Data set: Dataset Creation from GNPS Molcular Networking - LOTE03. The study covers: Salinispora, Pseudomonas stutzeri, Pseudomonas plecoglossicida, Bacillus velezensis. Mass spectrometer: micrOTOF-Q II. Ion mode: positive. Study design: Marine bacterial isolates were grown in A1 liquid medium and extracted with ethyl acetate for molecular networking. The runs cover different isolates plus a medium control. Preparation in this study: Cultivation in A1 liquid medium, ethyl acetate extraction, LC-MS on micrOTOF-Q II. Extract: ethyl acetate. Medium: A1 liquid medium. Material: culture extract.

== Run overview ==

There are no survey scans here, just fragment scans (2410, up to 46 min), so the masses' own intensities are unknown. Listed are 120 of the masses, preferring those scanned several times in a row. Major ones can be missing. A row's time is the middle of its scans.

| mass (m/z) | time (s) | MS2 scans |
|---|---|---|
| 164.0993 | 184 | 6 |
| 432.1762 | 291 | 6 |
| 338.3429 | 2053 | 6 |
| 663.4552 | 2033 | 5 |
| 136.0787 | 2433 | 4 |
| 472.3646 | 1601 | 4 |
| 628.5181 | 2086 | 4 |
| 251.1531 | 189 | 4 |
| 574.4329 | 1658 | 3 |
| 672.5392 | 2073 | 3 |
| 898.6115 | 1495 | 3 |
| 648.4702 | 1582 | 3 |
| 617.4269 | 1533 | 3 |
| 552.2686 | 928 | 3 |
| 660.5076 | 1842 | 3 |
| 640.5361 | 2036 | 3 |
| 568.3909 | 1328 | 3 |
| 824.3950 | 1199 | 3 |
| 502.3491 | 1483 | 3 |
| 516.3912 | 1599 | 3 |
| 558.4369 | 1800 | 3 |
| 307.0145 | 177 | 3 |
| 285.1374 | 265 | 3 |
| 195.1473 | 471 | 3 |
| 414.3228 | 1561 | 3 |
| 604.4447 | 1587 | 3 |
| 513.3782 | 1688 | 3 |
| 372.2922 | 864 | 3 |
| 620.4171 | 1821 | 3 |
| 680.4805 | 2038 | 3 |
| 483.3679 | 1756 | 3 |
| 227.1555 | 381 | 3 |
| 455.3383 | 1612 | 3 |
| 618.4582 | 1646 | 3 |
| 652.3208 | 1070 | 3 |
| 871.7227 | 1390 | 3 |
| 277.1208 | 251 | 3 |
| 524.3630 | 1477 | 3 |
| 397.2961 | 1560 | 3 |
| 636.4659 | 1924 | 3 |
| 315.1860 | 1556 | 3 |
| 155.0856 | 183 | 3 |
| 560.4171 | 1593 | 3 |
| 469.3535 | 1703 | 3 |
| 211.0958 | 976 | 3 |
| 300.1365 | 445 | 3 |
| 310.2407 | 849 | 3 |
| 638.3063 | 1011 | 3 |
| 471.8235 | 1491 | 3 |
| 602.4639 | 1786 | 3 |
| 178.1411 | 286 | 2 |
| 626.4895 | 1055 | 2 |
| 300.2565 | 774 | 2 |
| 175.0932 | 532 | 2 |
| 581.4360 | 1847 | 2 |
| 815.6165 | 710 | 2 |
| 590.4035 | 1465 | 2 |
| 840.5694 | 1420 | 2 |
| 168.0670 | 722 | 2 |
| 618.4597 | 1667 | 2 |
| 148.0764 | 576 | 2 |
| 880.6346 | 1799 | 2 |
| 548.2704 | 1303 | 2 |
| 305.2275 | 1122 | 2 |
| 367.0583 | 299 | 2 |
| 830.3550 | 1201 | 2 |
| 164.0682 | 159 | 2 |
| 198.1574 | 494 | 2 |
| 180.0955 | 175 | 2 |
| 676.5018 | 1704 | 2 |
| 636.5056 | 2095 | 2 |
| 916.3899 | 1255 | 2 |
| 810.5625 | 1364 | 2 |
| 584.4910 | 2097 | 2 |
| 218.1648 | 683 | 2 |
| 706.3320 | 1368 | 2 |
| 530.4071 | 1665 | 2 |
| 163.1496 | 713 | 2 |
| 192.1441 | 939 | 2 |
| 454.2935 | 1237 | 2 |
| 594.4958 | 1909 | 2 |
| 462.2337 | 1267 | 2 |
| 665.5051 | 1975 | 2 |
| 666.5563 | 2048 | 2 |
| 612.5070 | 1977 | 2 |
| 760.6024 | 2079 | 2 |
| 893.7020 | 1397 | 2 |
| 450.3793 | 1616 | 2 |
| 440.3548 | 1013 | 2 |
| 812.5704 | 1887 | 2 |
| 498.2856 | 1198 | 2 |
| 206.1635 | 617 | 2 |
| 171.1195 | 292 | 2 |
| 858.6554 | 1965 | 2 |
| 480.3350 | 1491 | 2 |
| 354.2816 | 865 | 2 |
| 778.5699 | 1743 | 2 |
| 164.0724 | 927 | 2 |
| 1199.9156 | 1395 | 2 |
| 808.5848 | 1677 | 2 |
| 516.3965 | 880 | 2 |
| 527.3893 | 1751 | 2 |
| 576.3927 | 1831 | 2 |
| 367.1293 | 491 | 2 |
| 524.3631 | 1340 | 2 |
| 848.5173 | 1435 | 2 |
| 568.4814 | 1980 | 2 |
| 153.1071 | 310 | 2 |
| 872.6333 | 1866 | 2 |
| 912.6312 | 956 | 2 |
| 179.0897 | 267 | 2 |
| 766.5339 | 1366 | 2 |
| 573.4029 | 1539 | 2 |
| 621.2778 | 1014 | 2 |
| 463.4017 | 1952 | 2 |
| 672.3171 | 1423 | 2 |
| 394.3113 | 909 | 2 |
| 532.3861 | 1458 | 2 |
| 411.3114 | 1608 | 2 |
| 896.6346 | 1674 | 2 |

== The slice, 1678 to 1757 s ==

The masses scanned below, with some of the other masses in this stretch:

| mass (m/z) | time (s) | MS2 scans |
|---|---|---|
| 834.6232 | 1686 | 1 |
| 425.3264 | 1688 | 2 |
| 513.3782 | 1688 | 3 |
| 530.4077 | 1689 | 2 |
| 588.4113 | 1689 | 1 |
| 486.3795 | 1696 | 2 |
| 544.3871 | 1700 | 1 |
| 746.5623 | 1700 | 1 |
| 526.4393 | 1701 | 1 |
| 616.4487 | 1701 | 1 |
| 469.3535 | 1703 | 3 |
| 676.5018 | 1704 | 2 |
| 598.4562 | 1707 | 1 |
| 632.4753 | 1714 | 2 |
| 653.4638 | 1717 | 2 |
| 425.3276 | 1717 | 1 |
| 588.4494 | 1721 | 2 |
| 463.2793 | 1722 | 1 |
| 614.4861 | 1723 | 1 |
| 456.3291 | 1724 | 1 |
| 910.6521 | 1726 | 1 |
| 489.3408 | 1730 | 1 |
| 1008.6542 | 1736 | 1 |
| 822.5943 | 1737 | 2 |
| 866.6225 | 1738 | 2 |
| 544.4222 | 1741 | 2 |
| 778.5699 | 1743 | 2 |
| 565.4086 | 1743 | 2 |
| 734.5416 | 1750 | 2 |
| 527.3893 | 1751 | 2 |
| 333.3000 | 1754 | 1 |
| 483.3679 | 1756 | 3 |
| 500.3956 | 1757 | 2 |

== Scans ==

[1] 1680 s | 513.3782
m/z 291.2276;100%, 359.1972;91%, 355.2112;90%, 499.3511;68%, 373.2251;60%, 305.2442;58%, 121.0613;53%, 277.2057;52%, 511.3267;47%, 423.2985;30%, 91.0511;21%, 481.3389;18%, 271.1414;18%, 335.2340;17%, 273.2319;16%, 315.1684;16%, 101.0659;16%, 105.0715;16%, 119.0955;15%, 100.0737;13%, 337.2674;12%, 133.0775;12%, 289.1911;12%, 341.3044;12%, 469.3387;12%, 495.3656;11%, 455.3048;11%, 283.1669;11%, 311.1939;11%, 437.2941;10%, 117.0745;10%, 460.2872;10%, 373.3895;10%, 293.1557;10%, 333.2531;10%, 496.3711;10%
Tentative composition C29H53O7+. This ion alone may not settle the call. Some main peaks are unassigned, so the spectrum may be mixed.

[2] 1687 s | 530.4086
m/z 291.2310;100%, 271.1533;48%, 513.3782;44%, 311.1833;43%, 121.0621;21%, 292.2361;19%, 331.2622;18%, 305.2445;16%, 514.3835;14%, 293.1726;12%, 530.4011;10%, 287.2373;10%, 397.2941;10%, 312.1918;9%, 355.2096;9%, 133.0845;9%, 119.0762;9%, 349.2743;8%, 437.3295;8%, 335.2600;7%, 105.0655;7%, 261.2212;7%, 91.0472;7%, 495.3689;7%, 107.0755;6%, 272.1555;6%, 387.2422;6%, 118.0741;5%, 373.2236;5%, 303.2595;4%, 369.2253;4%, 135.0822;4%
Tentative composition C29H56NO7+.
Peaks:
135.0822 = C9H11O+
261.2212 = C18H29O+
271.1533 = C14H23O5+
287.2373 = C20H31O+
291.2310 = C19H31O2+
373.2236 = C19H33O7+ (C10H23N lost)
387.2422 = C20H35O7+ (C9H21N lost)
397.2941 = C23H41O5+ (C6H15NO2 lost)
437.3295 = C26H45O5+
495.3689 = C29H51O6+ (H2O + NH3 lost)
513.3782 = C29H53O7+ (NH3 lost)
530.4011 = precursor

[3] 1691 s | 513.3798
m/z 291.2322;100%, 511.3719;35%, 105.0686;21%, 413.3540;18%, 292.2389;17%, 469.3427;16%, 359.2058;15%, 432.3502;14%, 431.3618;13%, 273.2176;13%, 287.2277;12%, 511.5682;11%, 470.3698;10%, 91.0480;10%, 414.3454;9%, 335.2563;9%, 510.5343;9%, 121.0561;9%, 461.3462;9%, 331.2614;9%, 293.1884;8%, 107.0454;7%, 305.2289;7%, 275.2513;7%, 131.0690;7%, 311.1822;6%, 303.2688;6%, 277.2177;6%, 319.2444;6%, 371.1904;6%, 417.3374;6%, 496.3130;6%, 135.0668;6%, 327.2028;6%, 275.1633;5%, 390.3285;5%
Tentative composition C29H53O7+. This ion alone may not settle the call.
Peaks:
105.0686 = C8H9+
131.0690 = C6H11O3+
135.0668 = C5H11O4+
275.1633 = C17H23O3+
277.2177 = C18H29O2+
291.2322 = C19H31O2+
303.2688 = C21H35O+
311.1822 = C17H27O5+
335.2563 = C21H35O3+ (C8H18O4 lost)
359.2058 = C18H31O7+ (C11H22 lost)
417.3374 = C27H45O3+
461.3462 = C25H49O7+ (C4H4 lost)

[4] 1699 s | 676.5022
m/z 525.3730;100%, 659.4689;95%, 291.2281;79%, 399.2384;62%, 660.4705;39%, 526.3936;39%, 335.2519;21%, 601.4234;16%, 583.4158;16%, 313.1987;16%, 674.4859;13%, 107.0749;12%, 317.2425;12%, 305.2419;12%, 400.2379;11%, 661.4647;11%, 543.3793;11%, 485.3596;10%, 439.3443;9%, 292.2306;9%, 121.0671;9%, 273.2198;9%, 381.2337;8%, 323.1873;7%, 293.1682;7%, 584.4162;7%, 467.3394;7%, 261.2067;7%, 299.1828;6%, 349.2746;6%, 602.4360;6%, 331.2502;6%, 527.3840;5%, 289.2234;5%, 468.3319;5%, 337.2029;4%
Tentative composition C36H70NO10+.

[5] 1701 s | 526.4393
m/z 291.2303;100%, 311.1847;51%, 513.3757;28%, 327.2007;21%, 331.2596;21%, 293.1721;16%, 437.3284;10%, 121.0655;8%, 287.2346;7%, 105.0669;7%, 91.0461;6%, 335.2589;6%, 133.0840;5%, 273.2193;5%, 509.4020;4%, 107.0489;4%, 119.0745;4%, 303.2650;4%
Tentative composition C27H60NO8+. Some main peaks are unassigned, so the spectrum may be mixed.

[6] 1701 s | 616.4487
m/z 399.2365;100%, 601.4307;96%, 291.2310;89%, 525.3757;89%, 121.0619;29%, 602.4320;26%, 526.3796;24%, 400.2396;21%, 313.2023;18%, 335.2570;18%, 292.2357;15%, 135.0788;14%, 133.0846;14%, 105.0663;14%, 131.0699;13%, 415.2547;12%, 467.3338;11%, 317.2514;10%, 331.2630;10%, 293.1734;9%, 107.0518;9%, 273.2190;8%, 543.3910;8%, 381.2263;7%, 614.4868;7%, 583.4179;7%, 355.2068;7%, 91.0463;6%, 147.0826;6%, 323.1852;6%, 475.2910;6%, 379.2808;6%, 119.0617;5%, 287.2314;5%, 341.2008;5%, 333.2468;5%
Tentative composition C33H62NO9+.
Peaks:
131.0699 = C6H11O3+
135.0788 = C9H11O+
273.2190 = C19H29O+
291.2310 = C19H31O2+
293.1734 = C17H25O4+
313.2023 = C17H29O5+
317.2514 = C21H33O2+
323.1852 = C18H27O5+
331.2630 = C22H35O2+
335.2570 = C21H35O3+
379.2808 = C23H39O4+
399.2365 = C21H35O7+
467.3338 = C27H47O6+ (C6H15NO3 lost)
475.2910 = C24H43O9+ (C9H19N lost)
525.3757 = C30H53O7+ (C3H9NO2 lost)
543.3910 = C30H55O8+ (C3H7NO lost)

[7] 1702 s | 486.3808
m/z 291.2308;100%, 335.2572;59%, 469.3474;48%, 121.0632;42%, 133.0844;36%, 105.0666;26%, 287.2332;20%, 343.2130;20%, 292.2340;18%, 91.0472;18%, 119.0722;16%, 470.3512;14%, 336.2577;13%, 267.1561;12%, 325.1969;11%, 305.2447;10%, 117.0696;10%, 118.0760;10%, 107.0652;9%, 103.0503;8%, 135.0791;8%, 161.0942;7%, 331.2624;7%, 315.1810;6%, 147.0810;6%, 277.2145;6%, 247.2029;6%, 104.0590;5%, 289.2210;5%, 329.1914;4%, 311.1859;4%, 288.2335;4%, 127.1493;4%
Tentative composition C27H52NO6+. Some main peaks are unassigned, so the spectrum may be mixed.

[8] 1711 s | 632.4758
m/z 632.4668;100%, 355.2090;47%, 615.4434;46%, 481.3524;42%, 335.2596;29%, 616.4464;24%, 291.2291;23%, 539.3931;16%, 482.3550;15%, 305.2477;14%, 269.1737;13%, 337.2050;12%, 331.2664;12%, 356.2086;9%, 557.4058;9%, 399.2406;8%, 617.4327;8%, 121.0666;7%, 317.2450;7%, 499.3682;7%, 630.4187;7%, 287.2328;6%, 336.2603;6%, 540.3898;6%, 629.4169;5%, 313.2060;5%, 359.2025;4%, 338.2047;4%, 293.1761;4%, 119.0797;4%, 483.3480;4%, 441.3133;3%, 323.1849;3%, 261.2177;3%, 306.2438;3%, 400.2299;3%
Tentative composition C34H66NO9+.
Peaks:
121.0666 = C8H9O+
269.1737 = C15H25O4+
291.2291 = C19H31O2+
293.1761 = C17H25O4+
305.2477 = C20H33O2+
306.2438 = C19H32NO2+
317.2450 = C21H33O2+
323.1849 = C18H27O5+
331.2664 = C22H35O2+
335.2596 = C21H35O3+
483.3480 = C24H51O9+ (C10H15N lost)
499.3682 = C28H51O7+ (C6H15NO2 lost)
539.3931 = C31H55O7+
557.4058 = C31H57O8+ (C3H9NO lost)
615.4434 = C34H63O9+ (NH3 lost)
616.4464 = C33H62NO9+ (CH4 lost)
632.4668 = precursor

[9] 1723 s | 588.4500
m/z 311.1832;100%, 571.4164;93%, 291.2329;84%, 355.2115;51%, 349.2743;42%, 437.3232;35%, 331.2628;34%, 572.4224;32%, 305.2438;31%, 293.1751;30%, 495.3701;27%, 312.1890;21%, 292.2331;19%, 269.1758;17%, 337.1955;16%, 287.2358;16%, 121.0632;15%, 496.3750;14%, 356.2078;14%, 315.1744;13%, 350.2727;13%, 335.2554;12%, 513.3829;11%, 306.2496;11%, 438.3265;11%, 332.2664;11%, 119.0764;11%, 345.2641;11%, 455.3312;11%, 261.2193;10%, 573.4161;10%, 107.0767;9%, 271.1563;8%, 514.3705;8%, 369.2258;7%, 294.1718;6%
Tentative composition C32H62NO8+.
Peaks:
121.0632 = C8H9O+
261.2193 = C18H29O+
269.1758 = C15H25O4+
271.1563 = C14H23O5+
287.2358 = C20H31O+
291.2329 = C19H31O2+
293.1751 = C17H25O4+
294.1718 = C16H24NO4+
345.2641 = C19H37O5+
495.3701 = C29H51O6+
513.3829 = C29H53O7+ (C3H9NO lost)
514.3705 = C28H52NO7+ (C4H10O lost)
571.4164 = C32H59O8+ (NH3 lost)

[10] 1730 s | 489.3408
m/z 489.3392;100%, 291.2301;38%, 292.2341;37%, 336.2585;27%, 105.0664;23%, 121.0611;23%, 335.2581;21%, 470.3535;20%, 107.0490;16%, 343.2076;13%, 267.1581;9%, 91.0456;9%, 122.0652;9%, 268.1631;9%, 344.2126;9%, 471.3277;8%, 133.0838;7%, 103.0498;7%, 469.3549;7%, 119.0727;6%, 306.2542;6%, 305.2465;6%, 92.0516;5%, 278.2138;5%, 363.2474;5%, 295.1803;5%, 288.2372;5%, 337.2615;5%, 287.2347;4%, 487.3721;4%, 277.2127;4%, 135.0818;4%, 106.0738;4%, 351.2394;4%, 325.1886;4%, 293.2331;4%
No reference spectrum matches. No formula scored well. Mass differences fit H2O to 471.3277.

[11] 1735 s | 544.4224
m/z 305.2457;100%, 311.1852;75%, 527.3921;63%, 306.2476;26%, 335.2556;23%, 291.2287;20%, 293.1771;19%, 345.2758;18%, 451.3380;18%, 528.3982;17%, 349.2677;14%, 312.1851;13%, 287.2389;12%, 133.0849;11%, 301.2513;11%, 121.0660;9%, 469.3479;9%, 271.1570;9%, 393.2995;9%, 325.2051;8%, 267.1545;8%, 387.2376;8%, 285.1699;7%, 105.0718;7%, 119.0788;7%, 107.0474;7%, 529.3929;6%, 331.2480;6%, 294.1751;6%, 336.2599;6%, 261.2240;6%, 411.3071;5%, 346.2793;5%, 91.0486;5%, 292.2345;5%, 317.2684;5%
C30H58NO7+; most likely C30H54O7 as [M+NH4]+. No structure assigned. Some main peaks are unassigned, so the spectrum may be mixed.

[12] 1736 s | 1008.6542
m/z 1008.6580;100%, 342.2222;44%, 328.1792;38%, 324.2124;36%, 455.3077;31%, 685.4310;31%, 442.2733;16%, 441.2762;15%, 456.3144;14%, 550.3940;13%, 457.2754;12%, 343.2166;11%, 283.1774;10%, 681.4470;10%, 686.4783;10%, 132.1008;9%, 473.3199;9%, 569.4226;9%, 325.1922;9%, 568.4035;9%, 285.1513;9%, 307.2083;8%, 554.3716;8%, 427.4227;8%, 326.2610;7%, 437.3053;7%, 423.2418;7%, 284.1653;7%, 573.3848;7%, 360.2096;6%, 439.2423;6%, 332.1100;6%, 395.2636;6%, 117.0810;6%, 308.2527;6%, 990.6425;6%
Tentative composition C51H90N7O13+.
Peaks:
326.2610 = C21H32N3+
427.4227 = C26H55N2O2+
990.6425 = C51H88N7O12+ (H2O lost)
1008.6580 = precursor

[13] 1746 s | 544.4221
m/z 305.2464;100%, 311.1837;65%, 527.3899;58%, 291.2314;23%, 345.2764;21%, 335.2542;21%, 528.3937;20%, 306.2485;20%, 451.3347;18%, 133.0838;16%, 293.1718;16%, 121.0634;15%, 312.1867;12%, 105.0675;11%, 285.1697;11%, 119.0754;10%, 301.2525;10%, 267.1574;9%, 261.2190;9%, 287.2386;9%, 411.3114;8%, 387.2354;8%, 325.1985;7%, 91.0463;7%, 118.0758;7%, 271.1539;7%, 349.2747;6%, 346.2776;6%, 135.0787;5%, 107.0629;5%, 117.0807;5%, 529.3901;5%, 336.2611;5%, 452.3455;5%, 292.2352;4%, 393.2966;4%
Tentative composition C30H58NO7+. Some main peaks are unassigned, so the spectrum may be mixed.

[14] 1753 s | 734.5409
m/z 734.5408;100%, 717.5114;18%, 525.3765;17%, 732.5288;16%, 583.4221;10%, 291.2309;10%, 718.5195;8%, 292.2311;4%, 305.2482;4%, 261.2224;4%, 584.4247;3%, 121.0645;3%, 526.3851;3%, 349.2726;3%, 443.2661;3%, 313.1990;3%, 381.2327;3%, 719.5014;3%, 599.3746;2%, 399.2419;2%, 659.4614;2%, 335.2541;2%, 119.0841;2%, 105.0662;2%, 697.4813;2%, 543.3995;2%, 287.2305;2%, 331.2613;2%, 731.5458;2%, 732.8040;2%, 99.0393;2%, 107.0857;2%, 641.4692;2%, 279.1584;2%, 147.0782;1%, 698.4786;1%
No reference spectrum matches. Tentative formulas, best first: C46H72NO6+, score 0.17. Mass differences fit NH3 to 717.5114.

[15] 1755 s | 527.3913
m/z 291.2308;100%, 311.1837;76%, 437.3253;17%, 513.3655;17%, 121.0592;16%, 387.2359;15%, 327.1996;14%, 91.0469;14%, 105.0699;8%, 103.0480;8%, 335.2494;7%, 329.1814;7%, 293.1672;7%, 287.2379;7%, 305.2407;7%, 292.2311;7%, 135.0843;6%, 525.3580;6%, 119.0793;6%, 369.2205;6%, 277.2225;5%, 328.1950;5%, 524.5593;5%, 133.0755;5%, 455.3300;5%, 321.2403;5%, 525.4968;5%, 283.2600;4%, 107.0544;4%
Tentative composition C30H55O7+. This ion alone may not settle the call.
Peaks:
105.0699 = C8H9+
287.2379 = C20H31O+
291.2308 = C19H31O2+
311.1837 = C17H27O5+
321.2403 = C20H33O3+
387.2359 = C20H35O7+ (C10H20 lost)
437.3253 = C26H45O5+ (C4H10O2 lost)

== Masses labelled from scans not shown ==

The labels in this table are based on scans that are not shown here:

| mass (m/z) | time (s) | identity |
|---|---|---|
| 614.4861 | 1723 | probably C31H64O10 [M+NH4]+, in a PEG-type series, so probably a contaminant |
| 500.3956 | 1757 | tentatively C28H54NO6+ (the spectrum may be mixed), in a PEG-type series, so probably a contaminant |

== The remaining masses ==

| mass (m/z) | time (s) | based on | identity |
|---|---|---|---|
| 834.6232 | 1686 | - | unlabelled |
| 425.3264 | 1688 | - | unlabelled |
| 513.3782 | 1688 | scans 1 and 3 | tentatively C29H53O7+ (the spectrum may be mixed) |
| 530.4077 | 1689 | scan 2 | tentatively C29H56NO7+, in a PEG-type series, so probably a contaminant |
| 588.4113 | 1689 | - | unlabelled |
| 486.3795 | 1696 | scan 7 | tentatively C27H52NO6+ (the spectrum may be mixed), in a PEG-type series, so probably a contaminant |
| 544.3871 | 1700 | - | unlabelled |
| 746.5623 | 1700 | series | probably an ethoxylated polymer, one of a series with steps of C2H4O |
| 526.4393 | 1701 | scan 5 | tentatively C27H60NO8+ (the spectrum may be mixed) |
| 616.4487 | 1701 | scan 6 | tentatively C33H62NO9+ |
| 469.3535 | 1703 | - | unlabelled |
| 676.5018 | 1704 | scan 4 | tentatively C36H70NO10+, in a PEG-type series, so probably a contaminant |
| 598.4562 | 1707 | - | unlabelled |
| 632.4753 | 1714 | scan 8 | tentatively C34H66NO9+, in a PEG-type series, so probably a contaminant |
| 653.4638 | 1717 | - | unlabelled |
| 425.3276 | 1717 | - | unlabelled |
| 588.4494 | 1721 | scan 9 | tentatively C32H62NO8+, in a PEG-type series, so probably a contaminant |
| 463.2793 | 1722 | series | probably an ethoxylated polymer, one of a series with steps of C2H4O |
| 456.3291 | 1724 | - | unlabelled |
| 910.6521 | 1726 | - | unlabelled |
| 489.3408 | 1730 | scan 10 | unlabelled |
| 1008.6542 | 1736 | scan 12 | tentatively C51H90N7O13+ |
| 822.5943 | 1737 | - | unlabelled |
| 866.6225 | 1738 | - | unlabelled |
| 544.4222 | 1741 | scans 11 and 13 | probably C30H54O7 [M+NH4]+ (the spectrum may be mixed), in a PEG-type series, so probably a contaminant |
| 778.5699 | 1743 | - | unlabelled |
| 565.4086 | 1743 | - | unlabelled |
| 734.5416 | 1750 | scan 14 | unlabelled |
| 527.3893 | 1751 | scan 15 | tentatively C30H55O7+ |
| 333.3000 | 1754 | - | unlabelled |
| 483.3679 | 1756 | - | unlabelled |